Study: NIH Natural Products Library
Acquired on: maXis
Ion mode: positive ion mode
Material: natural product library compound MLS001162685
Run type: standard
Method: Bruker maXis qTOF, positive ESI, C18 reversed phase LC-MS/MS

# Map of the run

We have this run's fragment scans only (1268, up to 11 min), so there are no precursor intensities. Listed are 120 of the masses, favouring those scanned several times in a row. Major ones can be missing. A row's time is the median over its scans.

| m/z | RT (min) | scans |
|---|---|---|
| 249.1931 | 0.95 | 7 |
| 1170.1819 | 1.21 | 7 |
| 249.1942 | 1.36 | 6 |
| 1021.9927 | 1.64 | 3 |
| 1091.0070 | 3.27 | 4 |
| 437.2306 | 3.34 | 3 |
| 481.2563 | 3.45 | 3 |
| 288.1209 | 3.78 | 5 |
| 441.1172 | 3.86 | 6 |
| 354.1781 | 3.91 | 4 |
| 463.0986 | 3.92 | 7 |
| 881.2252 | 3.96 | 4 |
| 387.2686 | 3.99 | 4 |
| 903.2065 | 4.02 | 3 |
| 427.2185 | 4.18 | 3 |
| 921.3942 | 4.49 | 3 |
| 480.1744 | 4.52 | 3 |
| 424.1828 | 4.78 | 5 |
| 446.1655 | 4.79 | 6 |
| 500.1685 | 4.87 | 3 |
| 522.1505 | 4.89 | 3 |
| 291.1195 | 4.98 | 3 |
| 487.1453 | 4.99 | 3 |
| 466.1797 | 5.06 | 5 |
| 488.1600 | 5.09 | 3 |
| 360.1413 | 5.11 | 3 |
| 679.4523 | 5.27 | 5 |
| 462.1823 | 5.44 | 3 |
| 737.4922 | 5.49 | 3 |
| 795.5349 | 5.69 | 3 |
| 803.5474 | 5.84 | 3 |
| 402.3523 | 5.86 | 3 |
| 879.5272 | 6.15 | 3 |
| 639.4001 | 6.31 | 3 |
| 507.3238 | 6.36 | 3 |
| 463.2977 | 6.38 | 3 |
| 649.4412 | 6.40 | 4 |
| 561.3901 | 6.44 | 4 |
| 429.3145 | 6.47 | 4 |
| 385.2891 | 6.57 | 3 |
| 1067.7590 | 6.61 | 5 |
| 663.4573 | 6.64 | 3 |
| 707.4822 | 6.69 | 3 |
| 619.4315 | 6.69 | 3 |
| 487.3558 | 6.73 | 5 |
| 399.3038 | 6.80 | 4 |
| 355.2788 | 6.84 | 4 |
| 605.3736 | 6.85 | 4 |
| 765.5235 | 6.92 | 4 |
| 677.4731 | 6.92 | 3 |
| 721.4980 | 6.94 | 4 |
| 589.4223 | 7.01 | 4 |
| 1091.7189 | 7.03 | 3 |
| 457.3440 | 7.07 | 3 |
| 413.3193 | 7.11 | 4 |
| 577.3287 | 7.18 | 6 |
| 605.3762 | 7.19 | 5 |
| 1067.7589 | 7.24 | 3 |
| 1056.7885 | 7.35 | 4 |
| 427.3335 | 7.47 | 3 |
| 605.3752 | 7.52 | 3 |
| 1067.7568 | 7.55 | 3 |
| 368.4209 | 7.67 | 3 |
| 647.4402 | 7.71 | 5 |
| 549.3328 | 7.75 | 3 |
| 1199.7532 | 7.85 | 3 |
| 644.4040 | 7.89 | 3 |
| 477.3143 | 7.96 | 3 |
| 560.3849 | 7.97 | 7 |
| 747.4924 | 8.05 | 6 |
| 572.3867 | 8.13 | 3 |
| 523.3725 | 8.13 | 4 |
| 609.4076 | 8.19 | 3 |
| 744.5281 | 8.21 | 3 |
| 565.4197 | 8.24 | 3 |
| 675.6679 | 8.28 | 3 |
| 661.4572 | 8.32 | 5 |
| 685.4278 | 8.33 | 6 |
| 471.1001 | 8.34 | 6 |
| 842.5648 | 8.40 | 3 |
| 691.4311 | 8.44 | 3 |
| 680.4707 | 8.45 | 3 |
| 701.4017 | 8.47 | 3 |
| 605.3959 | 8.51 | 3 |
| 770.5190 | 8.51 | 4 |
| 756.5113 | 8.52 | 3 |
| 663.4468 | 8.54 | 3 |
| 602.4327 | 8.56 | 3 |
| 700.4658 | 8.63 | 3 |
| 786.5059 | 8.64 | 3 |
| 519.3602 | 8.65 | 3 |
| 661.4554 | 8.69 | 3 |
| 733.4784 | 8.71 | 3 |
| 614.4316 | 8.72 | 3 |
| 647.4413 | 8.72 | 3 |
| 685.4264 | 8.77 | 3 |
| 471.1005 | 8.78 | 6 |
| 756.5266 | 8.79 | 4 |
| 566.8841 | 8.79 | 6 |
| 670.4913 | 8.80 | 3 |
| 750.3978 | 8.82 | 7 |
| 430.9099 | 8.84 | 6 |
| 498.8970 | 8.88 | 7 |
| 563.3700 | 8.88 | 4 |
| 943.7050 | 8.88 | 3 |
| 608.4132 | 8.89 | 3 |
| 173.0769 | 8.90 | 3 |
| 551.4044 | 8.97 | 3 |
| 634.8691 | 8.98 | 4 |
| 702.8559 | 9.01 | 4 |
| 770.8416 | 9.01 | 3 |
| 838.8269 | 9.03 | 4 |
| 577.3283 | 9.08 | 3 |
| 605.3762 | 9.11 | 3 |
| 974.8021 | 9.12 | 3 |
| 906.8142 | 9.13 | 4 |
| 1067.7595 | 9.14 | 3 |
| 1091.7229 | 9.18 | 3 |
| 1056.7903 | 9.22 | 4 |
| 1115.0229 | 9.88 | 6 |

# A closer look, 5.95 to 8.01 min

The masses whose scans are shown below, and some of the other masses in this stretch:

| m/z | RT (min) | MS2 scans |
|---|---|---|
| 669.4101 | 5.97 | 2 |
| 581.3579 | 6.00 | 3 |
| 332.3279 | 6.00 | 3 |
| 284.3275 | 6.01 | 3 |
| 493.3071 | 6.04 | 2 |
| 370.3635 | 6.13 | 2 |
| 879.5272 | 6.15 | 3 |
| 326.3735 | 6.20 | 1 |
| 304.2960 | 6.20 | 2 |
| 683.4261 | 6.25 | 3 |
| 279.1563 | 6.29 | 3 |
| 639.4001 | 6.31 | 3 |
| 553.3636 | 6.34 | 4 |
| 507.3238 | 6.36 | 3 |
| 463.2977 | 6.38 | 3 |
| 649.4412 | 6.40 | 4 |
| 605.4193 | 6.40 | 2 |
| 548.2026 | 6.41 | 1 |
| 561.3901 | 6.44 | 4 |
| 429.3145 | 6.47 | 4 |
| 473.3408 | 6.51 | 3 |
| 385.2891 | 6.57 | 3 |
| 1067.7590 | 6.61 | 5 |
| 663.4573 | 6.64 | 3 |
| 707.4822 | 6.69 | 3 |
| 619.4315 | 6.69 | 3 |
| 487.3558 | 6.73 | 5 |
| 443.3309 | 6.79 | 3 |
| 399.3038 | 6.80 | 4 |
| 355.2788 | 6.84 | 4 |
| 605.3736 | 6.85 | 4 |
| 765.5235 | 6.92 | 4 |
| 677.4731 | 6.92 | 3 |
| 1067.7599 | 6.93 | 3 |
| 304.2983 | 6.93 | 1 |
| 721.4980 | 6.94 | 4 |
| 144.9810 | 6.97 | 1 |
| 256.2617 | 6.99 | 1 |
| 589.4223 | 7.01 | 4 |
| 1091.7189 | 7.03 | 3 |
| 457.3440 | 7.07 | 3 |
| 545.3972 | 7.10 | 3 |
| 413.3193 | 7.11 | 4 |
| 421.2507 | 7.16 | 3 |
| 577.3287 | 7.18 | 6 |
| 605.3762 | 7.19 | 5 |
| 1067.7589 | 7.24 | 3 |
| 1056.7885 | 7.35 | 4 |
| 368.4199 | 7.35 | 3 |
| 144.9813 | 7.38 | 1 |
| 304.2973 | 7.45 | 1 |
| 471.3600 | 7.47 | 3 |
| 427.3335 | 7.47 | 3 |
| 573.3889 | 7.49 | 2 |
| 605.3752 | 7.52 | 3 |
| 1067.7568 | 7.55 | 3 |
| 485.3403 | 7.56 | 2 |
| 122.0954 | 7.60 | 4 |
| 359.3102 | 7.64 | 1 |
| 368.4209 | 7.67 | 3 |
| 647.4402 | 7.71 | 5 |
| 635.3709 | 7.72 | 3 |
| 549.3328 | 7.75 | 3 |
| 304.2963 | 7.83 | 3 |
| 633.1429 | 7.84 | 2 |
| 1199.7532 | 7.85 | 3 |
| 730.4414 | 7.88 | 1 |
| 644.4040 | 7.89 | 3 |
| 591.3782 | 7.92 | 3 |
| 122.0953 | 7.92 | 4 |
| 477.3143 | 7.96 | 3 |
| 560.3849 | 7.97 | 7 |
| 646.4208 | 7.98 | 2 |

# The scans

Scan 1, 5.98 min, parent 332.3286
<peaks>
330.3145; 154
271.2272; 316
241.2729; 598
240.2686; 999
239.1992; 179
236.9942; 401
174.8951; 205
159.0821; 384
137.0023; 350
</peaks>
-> Tentatively Benzyl-dimethyl-tetradecylammonium, CCCCCCCCCCCCCC[N+](C)(C)Cc1ccccc1 or a related isomer (C23H42N, [M]+). Some main peaks are unassigned, so the spectrum may be mixed.

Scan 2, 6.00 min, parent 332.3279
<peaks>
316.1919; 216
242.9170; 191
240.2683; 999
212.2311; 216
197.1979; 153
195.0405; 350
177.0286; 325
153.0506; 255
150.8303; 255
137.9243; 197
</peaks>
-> Tentatively Benzyl-dimethyl-tetradecylammonium, CCCCCCCCCCCCCC[N+](C)(C)Cc1ccccc1 or a related isomer (C23H42N, [M]+). Some main peaks are unassigned, so the spectrum may be mixed.

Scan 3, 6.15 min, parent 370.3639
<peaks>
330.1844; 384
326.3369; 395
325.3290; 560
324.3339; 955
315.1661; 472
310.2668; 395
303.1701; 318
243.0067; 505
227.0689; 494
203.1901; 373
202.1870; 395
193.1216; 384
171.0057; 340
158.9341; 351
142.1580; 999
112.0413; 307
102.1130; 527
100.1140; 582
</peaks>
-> Best ion formula, uncertain: C23H48NO2+. This scan alone may not settle the call. Some main peaks are unassigned, so the spectrum may be mixed.

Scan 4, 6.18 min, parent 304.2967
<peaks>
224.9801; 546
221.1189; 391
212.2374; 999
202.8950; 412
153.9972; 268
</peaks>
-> Best ion formula, uncertain: C21H38N+. Some main peaks are unassigned, so the spectrum may be mixed.

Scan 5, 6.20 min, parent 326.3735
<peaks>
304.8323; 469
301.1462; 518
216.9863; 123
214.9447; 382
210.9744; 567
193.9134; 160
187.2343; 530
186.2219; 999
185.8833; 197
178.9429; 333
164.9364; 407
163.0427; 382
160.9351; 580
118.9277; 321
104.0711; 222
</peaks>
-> Best ion formula, uncertain: C22H48N+. This scan alone may not settle the call. Some main peaks are unassigned, so the spectrum may be mixed.

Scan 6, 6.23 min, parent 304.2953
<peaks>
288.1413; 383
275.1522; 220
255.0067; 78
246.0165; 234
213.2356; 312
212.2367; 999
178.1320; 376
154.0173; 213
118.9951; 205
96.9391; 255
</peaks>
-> Best ion formula, uncertain: C21H38N+. This scan alone may not settle the call. Some main peaks are unassigned, so the spectrum may be mixed.

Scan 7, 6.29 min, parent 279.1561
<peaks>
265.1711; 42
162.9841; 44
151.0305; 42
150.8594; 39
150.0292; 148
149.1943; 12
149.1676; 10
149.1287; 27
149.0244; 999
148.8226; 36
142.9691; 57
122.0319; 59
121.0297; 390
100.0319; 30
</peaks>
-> Ion C16H23O4+, likely [M+H]+ of C16H22O4; structure open. Estimated probability 0.82.
Fragment ions:
- m/z 149.0244 C8H5O3+ loss of C8H18O
- m/z 121.0297 C7H5O2+ loss of C9H18O2
Possible structures for C16H22O4 [M+H]+ (probability):
- Dibutyl phthalate, CCCCOC(=O)c1ccccc1C(=O)OCCCC: 33%
- Diisobutyl phthalate, CC(C)COC(=O)c1ccccc1C(=O)OCC(C)C: 6%
- other: 61%

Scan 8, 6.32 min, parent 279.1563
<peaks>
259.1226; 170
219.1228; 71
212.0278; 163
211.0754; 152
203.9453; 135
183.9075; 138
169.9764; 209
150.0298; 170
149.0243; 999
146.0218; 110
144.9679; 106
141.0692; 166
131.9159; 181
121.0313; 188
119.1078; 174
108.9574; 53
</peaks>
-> Ion C16H23O4+, likely [M+H]+ of C16H22O4; structure open. Some main peaks are unassigned, so the spectrum may be mixed.

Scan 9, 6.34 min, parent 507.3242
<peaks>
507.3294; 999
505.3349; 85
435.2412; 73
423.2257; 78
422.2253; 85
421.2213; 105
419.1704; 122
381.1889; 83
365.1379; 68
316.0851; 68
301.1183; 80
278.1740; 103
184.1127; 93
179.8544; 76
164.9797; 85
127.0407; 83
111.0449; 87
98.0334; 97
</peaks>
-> Best ion formula, uncertain: C29H47O7+. This scan alone may not settle the call.

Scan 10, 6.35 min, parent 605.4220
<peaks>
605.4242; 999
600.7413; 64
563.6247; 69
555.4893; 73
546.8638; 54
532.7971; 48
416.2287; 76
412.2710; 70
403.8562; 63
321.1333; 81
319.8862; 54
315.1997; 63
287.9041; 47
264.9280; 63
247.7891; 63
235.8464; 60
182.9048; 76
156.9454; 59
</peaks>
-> Best ion formula, uncertain: C30H62NaO10+. Another ion of the same compound would help confirm this.

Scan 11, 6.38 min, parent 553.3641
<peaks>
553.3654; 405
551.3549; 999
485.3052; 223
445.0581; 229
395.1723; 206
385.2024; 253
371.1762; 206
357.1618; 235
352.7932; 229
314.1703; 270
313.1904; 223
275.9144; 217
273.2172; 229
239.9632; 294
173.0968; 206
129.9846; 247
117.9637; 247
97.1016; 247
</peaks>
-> Mass differences fit C5H8 to 485.3052. Small ions: 97.1016 C7H13+.

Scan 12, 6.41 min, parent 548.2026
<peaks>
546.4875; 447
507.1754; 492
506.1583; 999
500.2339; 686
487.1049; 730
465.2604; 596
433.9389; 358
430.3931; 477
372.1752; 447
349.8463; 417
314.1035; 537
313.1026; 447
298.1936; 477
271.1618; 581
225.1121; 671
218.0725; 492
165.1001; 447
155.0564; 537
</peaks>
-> Mass differences fit C3H6 to 506.1583, C6H8O6 to 372.1752.

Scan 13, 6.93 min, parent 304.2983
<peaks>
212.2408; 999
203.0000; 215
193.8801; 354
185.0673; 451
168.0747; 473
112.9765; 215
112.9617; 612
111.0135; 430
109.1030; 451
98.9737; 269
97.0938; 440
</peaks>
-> Best ion formula, uncertain: C21H38N+. Some main peaks are unassigned, so the spectrum may be mixed.

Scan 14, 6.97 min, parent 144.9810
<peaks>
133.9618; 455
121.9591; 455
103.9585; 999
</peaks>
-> Best ion formula, uncertain: C2H7ClO3P+. Some main peaks are unassigned, so the spectrum may be mixed.

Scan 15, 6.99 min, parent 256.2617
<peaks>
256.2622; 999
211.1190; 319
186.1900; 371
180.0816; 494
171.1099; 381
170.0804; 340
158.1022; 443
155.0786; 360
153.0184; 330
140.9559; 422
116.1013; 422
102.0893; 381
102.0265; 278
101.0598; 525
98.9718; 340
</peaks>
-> Composition C16H34NO+; not identified further. This scan alone may not settle the call. Some main peaks are unassigned, so the spectrum may be mixed.

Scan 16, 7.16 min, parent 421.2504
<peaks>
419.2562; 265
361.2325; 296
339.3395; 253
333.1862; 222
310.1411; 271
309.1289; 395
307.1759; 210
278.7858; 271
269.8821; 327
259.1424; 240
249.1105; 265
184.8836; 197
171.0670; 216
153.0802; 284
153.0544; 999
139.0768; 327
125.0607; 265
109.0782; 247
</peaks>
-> Mass differences fit C2H4O2 to 361.2325. Small ions: 109.0782 C6H9N2+.

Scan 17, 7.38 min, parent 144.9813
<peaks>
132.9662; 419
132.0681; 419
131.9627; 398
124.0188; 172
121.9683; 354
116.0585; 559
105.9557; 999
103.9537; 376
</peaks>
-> Likely inorganic or metal-containing ion. This scan alone may not settle the call. Estimated probability 0.71.

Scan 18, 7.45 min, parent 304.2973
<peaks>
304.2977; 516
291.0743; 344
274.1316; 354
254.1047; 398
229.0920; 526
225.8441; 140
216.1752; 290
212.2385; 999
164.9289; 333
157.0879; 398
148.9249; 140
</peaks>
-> Tentatively Benzododecinium, CCCCCCCCCCCC[N+](C)(C)Cc1ccccc1 or a related isomer (C21H38N, [M]+). Some main peaks are unassigned, so the spectrum may be mixed.

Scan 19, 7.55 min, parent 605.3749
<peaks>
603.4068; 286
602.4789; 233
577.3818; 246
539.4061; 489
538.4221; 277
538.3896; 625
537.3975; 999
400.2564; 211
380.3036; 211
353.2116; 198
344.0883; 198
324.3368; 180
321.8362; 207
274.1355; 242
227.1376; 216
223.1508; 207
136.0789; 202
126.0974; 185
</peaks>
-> Mass differences fit CO to 577.3818.

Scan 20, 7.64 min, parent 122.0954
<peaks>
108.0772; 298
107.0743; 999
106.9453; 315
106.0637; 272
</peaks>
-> Ion C8H12N+, likely [M+H]+ of C8H11N; structure open. This scan alone may not settle the call. Estimated probability 0.88.
Fragment ions:
- m/z 106.0637 C7H8N+ loss of CH4
Possible structures for C8H11N [M+H]+ (probability):
- N,N-Dimethylaniline, CN(C)c1ccccc1: 29%
- 2,4,6-Trimethylpyridine, Cc1cc(C)nc(C)c1: 9%
- other: 62%

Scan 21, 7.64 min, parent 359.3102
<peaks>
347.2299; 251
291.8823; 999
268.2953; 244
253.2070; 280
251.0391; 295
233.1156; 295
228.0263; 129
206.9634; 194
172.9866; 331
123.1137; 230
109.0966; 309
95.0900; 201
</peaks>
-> Best ion formula, uncertain: C21H43O4+. This scan alone may not settle the call. Some main peaks are unassigned, so the spectrum may be mixed.

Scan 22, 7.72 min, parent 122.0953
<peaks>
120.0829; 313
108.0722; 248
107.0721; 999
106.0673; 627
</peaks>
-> Tentatively N,N-Dimethylaniline, CN(C)c1ccccc1 (C8H11N, [M+H]+). Estimated probability 0.66.
Fragment ions:
- m/z 106.0673 C7H8N+ loss of CH4
Possible structures for C8H11N [M+H]+ (probability):
- N,N-Dimethylaniline, CN(C)c1ccccc1: 66%
- other: 34%

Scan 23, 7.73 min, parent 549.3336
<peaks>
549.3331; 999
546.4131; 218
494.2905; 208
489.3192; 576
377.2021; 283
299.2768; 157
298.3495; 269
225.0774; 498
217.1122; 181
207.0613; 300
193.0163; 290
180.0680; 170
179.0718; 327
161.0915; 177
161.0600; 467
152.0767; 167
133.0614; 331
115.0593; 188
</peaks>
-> Mass differences fit C2H4O2 to 489.3192. Formula candidates: C30H49N2O5S+ 0.09.

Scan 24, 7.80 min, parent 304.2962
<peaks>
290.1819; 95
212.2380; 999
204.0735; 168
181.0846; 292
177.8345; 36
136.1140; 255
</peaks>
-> Best ion formula, uncertain: C21H38N+. Estimated probability 0.62.
Fragment ions:
- m/z 212.2380 C14H30N+ loss of C7H8
- m/z 136.1140 C9H14N+ loss of C12H24
Possible structures for C21H38N [M]+ (probability):
- Benzododecinium, CCCCCCCCCCCC[N+](C)(C)Cc1ccccc1: 47%
- other: 53%

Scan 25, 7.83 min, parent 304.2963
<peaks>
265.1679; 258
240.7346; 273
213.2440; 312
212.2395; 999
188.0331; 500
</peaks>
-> Best ion formula, uncertain: C21H38N+.

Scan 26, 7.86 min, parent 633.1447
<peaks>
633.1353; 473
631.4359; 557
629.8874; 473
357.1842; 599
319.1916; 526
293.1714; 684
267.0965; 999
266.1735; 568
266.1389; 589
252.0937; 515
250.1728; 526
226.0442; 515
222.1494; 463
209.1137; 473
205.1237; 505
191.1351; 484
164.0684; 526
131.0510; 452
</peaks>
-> Best ion formula, uncertain: C27H30NaO16+. This scan alone may not settle the call.

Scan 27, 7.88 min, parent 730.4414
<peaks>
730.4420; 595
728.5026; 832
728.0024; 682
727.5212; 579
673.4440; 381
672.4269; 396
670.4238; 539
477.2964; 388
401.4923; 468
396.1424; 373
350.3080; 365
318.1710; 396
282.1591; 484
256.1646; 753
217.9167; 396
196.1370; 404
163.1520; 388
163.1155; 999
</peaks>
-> [M+H]+ of PE 36:9, C41H64NO8P (rule-based lipid annotation). Only the total of carbons and double bonds is known.
Fragment ions:
- m/z 730.4420 C41H65NO8P+ precursor
- m/z 670.4238 C39H61NO6P+ loss of C2H4O2
- m/z 350.3080 C22H40NO2+

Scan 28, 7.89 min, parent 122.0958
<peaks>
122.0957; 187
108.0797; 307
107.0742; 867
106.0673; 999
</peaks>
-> Tentatively N,N-Dimethylaniline, CN(C)c1ccccc1 (C8H11N, [M+H]+). Estimated probability 0.59.
Fragment ions:
- m/z 122.0957 C8H12N+ precursor
- m/z 106.0673 C7H8N+ loss of CH4
Possible structures for C8H11N [M+H]+ (probability):
- N,N-Dimethylaniline, CN(C)c1ccccc1: 59%
- 2,4,6-Trimethylpyridine, Cc1cc(C)nc(C)c1: 5%
- other: 36%

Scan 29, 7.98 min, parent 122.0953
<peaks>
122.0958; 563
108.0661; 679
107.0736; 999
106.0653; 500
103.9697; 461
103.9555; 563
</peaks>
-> Composition C8H12N+; not identified further. This scan alone may not settle the call.

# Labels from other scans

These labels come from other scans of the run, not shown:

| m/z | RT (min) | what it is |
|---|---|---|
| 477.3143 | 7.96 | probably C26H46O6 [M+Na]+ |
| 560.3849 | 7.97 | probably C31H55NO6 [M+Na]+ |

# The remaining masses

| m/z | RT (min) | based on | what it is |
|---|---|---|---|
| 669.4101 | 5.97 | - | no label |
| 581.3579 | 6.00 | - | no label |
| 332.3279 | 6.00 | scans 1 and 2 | tentatively Benzyl-dimethyl-tetradecylammonium or an isomer, C23H42N [M]+ (the spectrum may be mixed), usually a lab contaminant |
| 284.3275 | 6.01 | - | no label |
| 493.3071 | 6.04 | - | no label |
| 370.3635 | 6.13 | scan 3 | tentatively C23H48NO2+ (the spectrum may be mixed) |
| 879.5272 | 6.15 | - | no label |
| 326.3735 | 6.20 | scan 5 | tentatively C22H48N+ (the spectrum may be mixed) |
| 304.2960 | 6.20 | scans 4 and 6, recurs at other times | tentatively C21H38N+ (the spectrum may be mixed) (perhaps background, or a peak's tail) |
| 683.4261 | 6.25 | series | likely an ethoxylated polymer, one of a series 44.026 Da apart in neutral mass |
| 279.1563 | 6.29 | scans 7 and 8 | probably C16H22O4 [M+H]+ |
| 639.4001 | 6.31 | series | likely an ethoxylated polymer, one of a series 44.026 Da apart in neutral mass |
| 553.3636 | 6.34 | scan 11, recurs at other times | no label (perhaps background, or a peak's tail) |
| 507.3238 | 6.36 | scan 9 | tentatively C29H47O7+, in a PEG-type series, so probably a contaminant |
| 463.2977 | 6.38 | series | likely an ethoxylated polymer, one of a series 44.026 Da apart in neutral mass |
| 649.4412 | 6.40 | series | likely an ethoxylated polymer, one of a series 44.026 Da apart in neutral mass |
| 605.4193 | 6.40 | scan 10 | tentatively C30H62NaO10+, in a PEG-type series, so probably a contaminant |
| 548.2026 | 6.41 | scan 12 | no label |
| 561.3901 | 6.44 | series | likely an ethoxylated polymer, one of a series 44.026 Da apart in neutral mass |
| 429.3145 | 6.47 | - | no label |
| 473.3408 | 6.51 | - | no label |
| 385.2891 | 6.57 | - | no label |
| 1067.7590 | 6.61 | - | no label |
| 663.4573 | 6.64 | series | likely an ethoxylated polymer, one of a series 44.026 Da apart in neutral mass |
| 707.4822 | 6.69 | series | likely an ethoxylated polymer, one of a series 44.026 Da apart in neutral mass |
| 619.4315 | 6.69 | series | likely an ethoxylated polymer, one of a series 44.026 Da apart in neutral mass |
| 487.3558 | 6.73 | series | likely an ethoxylated polymer, one of a series 44.026 Da apart in neutral mass |
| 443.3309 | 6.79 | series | likely an ethoxylated polymer, one of a series 44.026 Da apart in neutral mass |
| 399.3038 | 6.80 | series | likely an ethoxylated polymer, one of a series 44.026 Da apart in neutral mass |
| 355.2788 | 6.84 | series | likely an ethoxylated polymer, one of a series 44.026 Da apart in neutral mass |
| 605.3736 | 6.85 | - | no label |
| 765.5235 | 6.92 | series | likely an ethoxylated polymer, one of a series 44.026 Da apart in neutral mass |
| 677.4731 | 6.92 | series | likely an ethoxylated polymer, one of a series 44.026 Da apart in neutral mass |
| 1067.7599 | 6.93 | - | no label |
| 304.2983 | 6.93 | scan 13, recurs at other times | tentatively C21H38N+ (the spectrum may be mixed) (perhaps background, or a peak's tail) |
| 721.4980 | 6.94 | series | likely an ethoxylated polymer, one of a series 44.026 Da apart in neutral mass |
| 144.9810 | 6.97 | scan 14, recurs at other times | tentatively C2H7ClO3P+ (the spectrum may be mixed) (perhaps background, or a peak's tail) |
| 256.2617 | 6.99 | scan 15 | probably C16H34NO+ (the spectrum may be mixed) |
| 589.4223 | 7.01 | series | likely an ethoxylated polymer, one of a series 44.026 Da apart in neutral mass |
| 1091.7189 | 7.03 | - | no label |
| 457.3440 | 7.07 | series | likely an ethoxylated polymer, one of a series 44.026 Da apart in neutral mass |
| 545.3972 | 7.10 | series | likely an ethoxylated polymer, one of a series 44.026 Da apart in neutral mass |
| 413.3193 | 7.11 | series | likely an ethoxylated polymer, one of a series 44.026 Da apart in neutral mass |
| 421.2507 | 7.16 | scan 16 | no label |
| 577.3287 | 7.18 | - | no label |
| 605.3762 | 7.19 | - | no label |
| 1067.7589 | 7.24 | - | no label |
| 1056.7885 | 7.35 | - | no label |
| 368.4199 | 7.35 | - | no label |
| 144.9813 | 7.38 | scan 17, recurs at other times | probably an inorganic or metal-containing ion (perhaps background, or a peak's tail) |
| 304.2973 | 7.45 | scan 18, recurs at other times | tentatively Benzododecinium or an isomer, C21H38N [M]+ (the spectrum may be mixed), usually a lab contaminant (perhaps background, or a peak's tail) |
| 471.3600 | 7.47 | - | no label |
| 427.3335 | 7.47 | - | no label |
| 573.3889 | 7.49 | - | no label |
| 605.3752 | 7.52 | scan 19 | no label |
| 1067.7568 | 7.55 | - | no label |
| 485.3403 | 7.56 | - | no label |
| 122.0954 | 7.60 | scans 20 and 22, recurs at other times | tentatively N,N-Dimethylaniline, C8H11N [M+H]+, usually a lab contaminant (perhaps background, or a peak's tail) |
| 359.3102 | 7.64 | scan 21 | tentatively C21H43O4+ (the spectrum may be mixed) |
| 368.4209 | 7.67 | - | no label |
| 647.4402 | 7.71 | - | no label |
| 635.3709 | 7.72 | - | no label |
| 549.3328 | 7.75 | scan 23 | no label |
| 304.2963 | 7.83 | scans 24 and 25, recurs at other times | tentatively C21H38N+ (perhaps background, or a peak's tail) |
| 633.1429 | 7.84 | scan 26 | tentatively C27H30NaO16+ |
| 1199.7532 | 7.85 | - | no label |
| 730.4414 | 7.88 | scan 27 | PE 36:9, C41H64NO8P [M+H]+ |
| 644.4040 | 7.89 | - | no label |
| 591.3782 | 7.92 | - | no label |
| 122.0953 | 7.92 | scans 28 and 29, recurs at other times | tentatively N,N-Dimethylaniline, C8H11N [M+H]+, usually a lab contaminant (perhaps background, or a peak's tail) |
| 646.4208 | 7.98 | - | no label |